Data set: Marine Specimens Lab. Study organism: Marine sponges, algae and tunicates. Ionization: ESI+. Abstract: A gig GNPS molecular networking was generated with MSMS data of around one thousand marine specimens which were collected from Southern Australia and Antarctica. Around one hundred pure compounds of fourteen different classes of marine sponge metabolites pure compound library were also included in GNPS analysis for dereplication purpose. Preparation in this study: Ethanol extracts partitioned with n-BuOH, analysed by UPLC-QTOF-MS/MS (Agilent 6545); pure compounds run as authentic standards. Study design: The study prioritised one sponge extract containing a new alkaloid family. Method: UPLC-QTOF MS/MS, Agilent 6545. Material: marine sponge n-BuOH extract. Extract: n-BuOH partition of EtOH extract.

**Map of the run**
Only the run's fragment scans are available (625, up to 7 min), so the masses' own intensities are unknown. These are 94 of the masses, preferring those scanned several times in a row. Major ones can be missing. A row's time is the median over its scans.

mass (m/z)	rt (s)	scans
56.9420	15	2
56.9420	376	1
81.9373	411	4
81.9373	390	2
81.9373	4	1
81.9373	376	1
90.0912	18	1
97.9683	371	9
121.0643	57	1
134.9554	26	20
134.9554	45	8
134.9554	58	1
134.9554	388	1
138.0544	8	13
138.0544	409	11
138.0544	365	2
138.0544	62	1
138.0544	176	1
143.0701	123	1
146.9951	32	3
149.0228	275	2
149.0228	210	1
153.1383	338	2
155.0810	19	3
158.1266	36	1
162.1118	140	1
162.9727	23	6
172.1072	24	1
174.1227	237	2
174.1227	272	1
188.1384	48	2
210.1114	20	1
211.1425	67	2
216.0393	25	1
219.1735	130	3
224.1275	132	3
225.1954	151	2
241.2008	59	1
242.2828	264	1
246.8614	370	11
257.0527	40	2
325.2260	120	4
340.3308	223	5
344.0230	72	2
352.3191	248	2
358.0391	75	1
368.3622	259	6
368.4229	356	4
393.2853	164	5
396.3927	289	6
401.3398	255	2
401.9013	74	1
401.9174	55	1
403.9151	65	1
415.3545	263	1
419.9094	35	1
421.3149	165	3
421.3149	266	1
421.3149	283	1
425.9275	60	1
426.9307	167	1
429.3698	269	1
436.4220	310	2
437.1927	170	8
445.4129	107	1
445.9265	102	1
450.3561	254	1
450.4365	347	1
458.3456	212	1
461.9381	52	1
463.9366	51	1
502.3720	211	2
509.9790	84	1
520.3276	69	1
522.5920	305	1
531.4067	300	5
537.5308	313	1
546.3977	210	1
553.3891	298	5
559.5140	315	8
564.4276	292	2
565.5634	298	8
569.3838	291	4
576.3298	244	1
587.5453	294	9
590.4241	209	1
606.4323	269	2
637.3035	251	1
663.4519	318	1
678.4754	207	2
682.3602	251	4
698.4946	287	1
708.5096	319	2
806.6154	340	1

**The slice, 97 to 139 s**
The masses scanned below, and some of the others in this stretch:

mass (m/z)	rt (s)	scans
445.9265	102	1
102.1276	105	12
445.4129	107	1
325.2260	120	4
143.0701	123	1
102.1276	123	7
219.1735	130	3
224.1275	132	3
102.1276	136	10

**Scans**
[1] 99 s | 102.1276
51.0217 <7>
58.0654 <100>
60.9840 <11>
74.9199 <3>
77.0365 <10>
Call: C6H16N+; most likely C6H15N as [M+H]+. No structure assigned.
Structure candidates for C6H15N [M+H]+, most likely first: Triethylamine, CCN(CC)CC, p=0.38; 1,3-Dimethylbutylamine, CC(C)CC(C)N, p=0.09; Dipropylamine, CCCNCCC, p=0.08; N,N-dimethylbutylamine, CCCCN(C)C, p=0.06; not listed, p=0.39

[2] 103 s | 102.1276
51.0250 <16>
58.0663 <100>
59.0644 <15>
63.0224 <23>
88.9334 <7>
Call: C6H16N+; most likely C6H15N as [M+H]+. No structure assigned.
Structure candidates for C6H15N [M+H]+, most likely first: Triethylamine, CCN(CC)CC, p=0.38; Dipropylamine, CCCNCCC, p=0.10; 1,3-Dimethylbutylamine, CC(C)CC(C)N, p=0.10; N,N-dimethylbutylamine, CCCCN(C)C, p=0.07; not listed, p=0.35

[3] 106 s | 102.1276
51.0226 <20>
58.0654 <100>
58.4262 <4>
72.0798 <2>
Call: C6H16N+; most likely C6H15N as [M+H]+. No structure assigned.
Structure candidates for C6H15N [M+H]+, most likely first: Triethylamine, CCN(CC)CC, p=0.38; 1,3-Dimethylbutylamine, CC(C)CC(C)N, p=0.09; hexylamine, CCCCCCN, p=0.07; not listed, p=0.46

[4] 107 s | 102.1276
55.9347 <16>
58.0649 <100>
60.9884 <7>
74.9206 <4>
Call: C6H16N+; most likely C6H15N as [M+H]+. No structure assigned.
Structure candidates for C6H15N [M+H]+, most likely first: Triethylamine, CCN(CC)CC, p=0.38; 1,3-Dimethylbutylamine, CC(C)CC(C)N, p=0.09; 4-methylpentan-1-amine, CC(C)CCCN, p=0.08; N,N-dimethylbutylamine, CCCCN(C)C, p=0.07; not listed, p=0.38

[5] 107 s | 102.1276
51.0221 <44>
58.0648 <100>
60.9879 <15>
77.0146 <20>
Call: C6H16N+; most likely C6H15N as [M+H]+. No structure assigned. Likely class: Organonitrogen compounds.
Structure candidates for C6H15N [M+H]+, most likely first: Triethylamine, CCN(CC)CC, p=0.38; 1,3-Dimethylbutylamine, CC(C)CC(C)N, p=0.09; N,N-dimethylbutylamine, CCCCN(C)C, p=0.08; hexylamine, CCCCCCN, p=0.07; not listed, p=0.38

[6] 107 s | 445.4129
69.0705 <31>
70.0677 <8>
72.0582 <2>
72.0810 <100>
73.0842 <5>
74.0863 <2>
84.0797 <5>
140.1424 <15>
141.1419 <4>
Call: Assigned product ions: 140.1424 C9H18N+, 84.0797 C5H10N+, 72.0810 C4H10N+, 69.0705 C5H9+. Tentatively CC(C)=CCNCCCCN(CC=C(C)C)CC1C(C)=CCC2C(C)(C)C(O)CCC12C (C29H52N2O, [M+H]+).
Structure candidates for C29H52N2O [M+H]+, most likely first: CC(C)=CCNCCCCN(CC=C(C)C)CC1C(C)=CCC2C(C)(C)C(O)CCC12C, p=0.64; not listed, p=0.36

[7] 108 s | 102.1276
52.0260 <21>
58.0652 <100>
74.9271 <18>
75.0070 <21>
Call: C6H16N+; most likely C6H15N as [M+H]+. No structure assigned.
Structure candidates for C6H15N [M+H]+, most likely first: Triethylamine, CCN(CC)CC, p=0.38; Dipropylamine, CCCNCCC, p=0.10; 1,3-Dimethylbutylamine, CC(C)CC(C)N, p=0.09; N,N-dimethylbutylamine, CCCCN(C)C, p=0.07; not listed, p=0.36

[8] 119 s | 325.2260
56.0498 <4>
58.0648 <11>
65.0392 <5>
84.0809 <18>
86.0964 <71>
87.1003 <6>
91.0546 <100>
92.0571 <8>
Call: Fragments: 91.0546 C7H7+, 86.0964 C5H12N+, 84.0809 C5H10N+, 58.0648 C3H8N+. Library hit: Denatonium; C21H29N2O; [M]+; CC[N+](CC)(CC(=O)Nc1c(C)cccc1C)Cc1ccccc1.

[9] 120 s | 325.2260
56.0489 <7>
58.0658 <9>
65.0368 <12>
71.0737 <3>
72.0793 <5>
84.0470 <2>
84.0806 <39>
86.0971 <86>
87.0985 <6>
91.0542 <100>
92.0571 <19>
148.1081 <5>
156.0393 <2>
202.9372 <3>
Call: Characteristic ions: 91.0542 benzyl/tropylium. Putatively Denatonium (C21H29N2O, [M]+): CC[N+](CC)(CC(=O)Nc1c(C)cccc1C)Cc1ccccc1

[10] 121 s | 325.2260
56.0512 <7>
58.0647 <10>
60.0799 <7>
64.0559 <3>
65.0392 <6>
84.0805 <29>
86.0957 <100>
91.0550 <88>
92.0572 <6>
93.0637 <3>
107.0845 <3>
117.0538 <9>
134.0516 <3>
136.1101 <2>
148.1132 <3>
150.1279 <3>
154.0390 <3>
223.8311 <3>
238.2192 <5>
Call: Marker ions: 91.0550 benzyl/tropylium. Denatonium, C21H29N2O, [M]+, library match (level 2). SMILES CC[N+](CC)(CC(=O)Nc1c(C)cccc1C)Cc1ccccc1

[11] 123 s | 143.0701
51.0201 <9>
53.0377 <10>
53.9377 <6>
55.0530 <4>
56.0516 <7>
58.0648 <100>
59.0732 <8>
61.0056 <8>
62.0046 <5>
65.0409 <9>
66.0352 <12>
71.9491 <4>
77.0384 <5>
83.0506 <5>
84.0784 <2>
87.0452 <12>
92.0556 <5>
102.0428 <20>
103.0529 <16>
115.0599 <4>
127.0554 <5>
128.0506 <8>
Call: Low-mass fragments fit 87.0452 C4H7O2+, 66.0352 C4H4N+. No confident formula. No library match.

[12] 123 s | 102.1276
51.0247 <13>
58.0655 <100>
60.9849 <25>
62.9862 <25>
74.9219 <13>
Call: C6H16N+; most likely C6H15N as [M+H]+. No structure assigned.
Structure candidates for C6H15N [M+H]+, most likely first: Triethylamine, CCN(CC)CC, p=0.38; 1,3-Dimethylbutylamine, CC(C)CC(C)N, p=0.10; hexylamine, CCCCCCN, p=0.08; N,N-dimethylbutylamine, CCCCN(C)C, p=0.08; not listed, p=0.36

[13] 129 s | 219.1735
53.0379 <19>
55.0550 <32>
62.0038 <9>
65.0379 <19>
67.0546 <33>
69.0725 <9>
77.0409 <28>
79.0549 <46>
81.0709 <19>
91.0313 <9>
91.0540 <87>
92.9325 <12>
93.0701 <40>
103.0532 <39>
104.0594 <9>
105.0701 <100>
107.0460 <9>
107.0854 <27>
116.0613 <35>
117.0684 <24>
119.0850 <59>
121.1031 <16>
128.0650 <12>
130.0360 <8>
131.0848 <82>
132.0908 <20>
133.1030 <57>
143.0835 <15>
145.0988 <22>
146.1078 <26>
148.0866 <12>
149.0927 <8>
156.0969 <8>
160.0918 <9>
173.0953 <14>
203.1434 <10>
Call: Assigned product ions: 105.0701 C8H9+, 91.0540 C7H7+. The ion is C15H23O+.

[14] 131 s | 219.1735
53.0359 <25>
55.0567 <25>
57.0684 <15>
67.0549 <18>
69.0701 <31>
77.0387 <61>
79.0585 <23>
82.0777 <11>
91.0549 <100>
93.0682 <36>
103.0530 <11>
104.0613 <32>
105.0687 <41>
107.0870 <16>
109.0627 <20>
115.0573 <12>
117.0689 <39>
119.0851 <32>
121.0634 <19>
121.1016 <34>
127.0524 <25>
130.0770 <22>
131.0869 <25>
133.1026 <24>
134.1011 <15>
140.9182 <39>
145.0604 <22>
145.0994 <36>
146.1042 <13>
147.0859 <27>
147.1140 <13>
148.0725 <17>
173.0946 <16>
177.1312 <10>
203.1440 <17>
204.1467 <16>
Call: Fragments: 121.1016 C9H13+, 119.0851 C9H11+, 117.0689 C9H9+, 105.0687 C8H9+, 91.0549 C7H7+, 77.0387 C6H5+. The ion is C15H23O+.
Structure candidates for C15H24O2 [M+H-H2O]+, most likely first: 3,5-Di-tert-butyl-4-hydroxybenzyl alcohol, CC(C)(C)c1cc(CO)cc(C(C)(C)C)c1O, p=0.12; not listed, p=0.88

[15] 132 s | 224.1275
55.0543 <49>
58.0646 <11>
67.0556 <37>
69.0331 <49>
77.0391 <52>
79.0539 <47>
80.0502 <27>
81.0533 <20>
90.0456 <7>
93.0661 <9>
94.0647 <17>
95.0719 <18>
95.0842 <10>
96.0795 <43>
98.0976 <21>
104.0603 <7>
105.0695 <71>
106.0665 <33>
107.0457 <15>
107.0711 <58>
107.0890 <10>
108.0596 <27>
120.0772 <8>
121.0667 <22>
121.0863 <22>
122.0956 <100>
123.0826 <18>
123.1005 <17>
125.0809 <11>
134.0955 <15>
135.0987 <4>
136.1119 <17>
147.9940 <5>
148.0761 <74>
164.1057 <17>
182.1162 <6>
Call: Assigned ions: 148.0761 C9H10NO+, 122.0956 C8H12N+, 107.0711 C4H11O3+, 105.0695 C8H9+, 77.0391 C6H5+, 69.0331 C4H5O+. The ion is C12H18NO3+.

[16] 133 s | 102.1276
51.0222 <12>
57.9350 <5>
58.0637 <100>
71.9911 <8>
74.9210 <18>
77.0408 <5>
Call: C6H16N+; most likely C6H15N as [M+H]+. No structure assigned.
Structure candidates, most likely first: Triethylamine, CCN(CC)CC as [M+H]+, p=0.40; trimethyl(propyl)azanium, CCC[N+](C)(C)C as [M]+, p=0.22; N,N-dimethylbutylamine, CCCCN(C)C as [M+H]+, p=0.05; diethyl(dimethyl)azanium, CC[N+](C)(C)CC as [M]+, p=0.04; not listed, p=0.29

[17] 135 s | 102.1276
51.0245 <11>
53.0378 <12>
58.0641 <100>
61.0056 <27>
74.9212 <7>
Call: C6H16N+; most likely C6H15N as [M+H]+. No structure assigned. Likely class: Organonitrogen compounds.
Structure candidates for C6H15N [M+H]+, most likely first: Triethylamine, CCN(CC)CC, p=0.38; 1,3-Dimethylbutylamine, CC(C)CC(C)N, p=0.10; Dipropylamine, CCCNCCC, p=0.10; N,N-dimethylbutylamine, CCCCN(C)C, p=0.07; not listed, p=0.35

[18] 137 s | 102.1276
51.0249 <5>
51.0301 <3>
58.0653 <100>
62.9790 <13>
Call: C6H16N+; most likely C6H15N as [M+H]+. No structure assigned. Likely class: Organonitrogen compounds.
Structure candidates for C6H15N [M+H]+, most likely first: Triethylamine, CCN(CC)CC, p=0.38; 1,3-Dimethylbutylamine, CC(C)CC(C)N, p=0.10; 4-methylpentan-1-amine, CC(C)CCCN, p=0.08; N,N-dimethylbutylamine, CCCCN(C)C, p=0.07; not listed, p=0.37

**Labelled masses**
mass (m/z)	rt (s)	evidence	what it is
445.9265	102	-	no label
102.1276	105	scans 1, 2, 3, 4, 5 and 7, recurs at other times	probably C6H15N [M+H]+ (perhaps background, or a peak's tail)
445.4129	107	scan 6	tentatively CC(C)=CCNCCCCN(CC=C(C)C)CC1C(C)=CCC2C(C)(C)C(O)CCC12C, C29H52N2O [M+H]+
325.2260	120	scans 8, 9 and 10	putatively Denatonium, C21H29N2O [M]+, usually a lab contaminant
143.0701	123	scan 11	no label
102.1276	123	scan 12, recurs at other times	probably C6H15N [M+H]+ (perhaps background, or a peak's tail)
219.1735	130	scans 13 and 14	C15H23O+
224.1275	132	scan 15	C12H18NO3+
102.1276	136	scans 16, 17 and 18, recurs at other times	probably C6H15N [M+H]+ (perhaps background, or a peak's tail)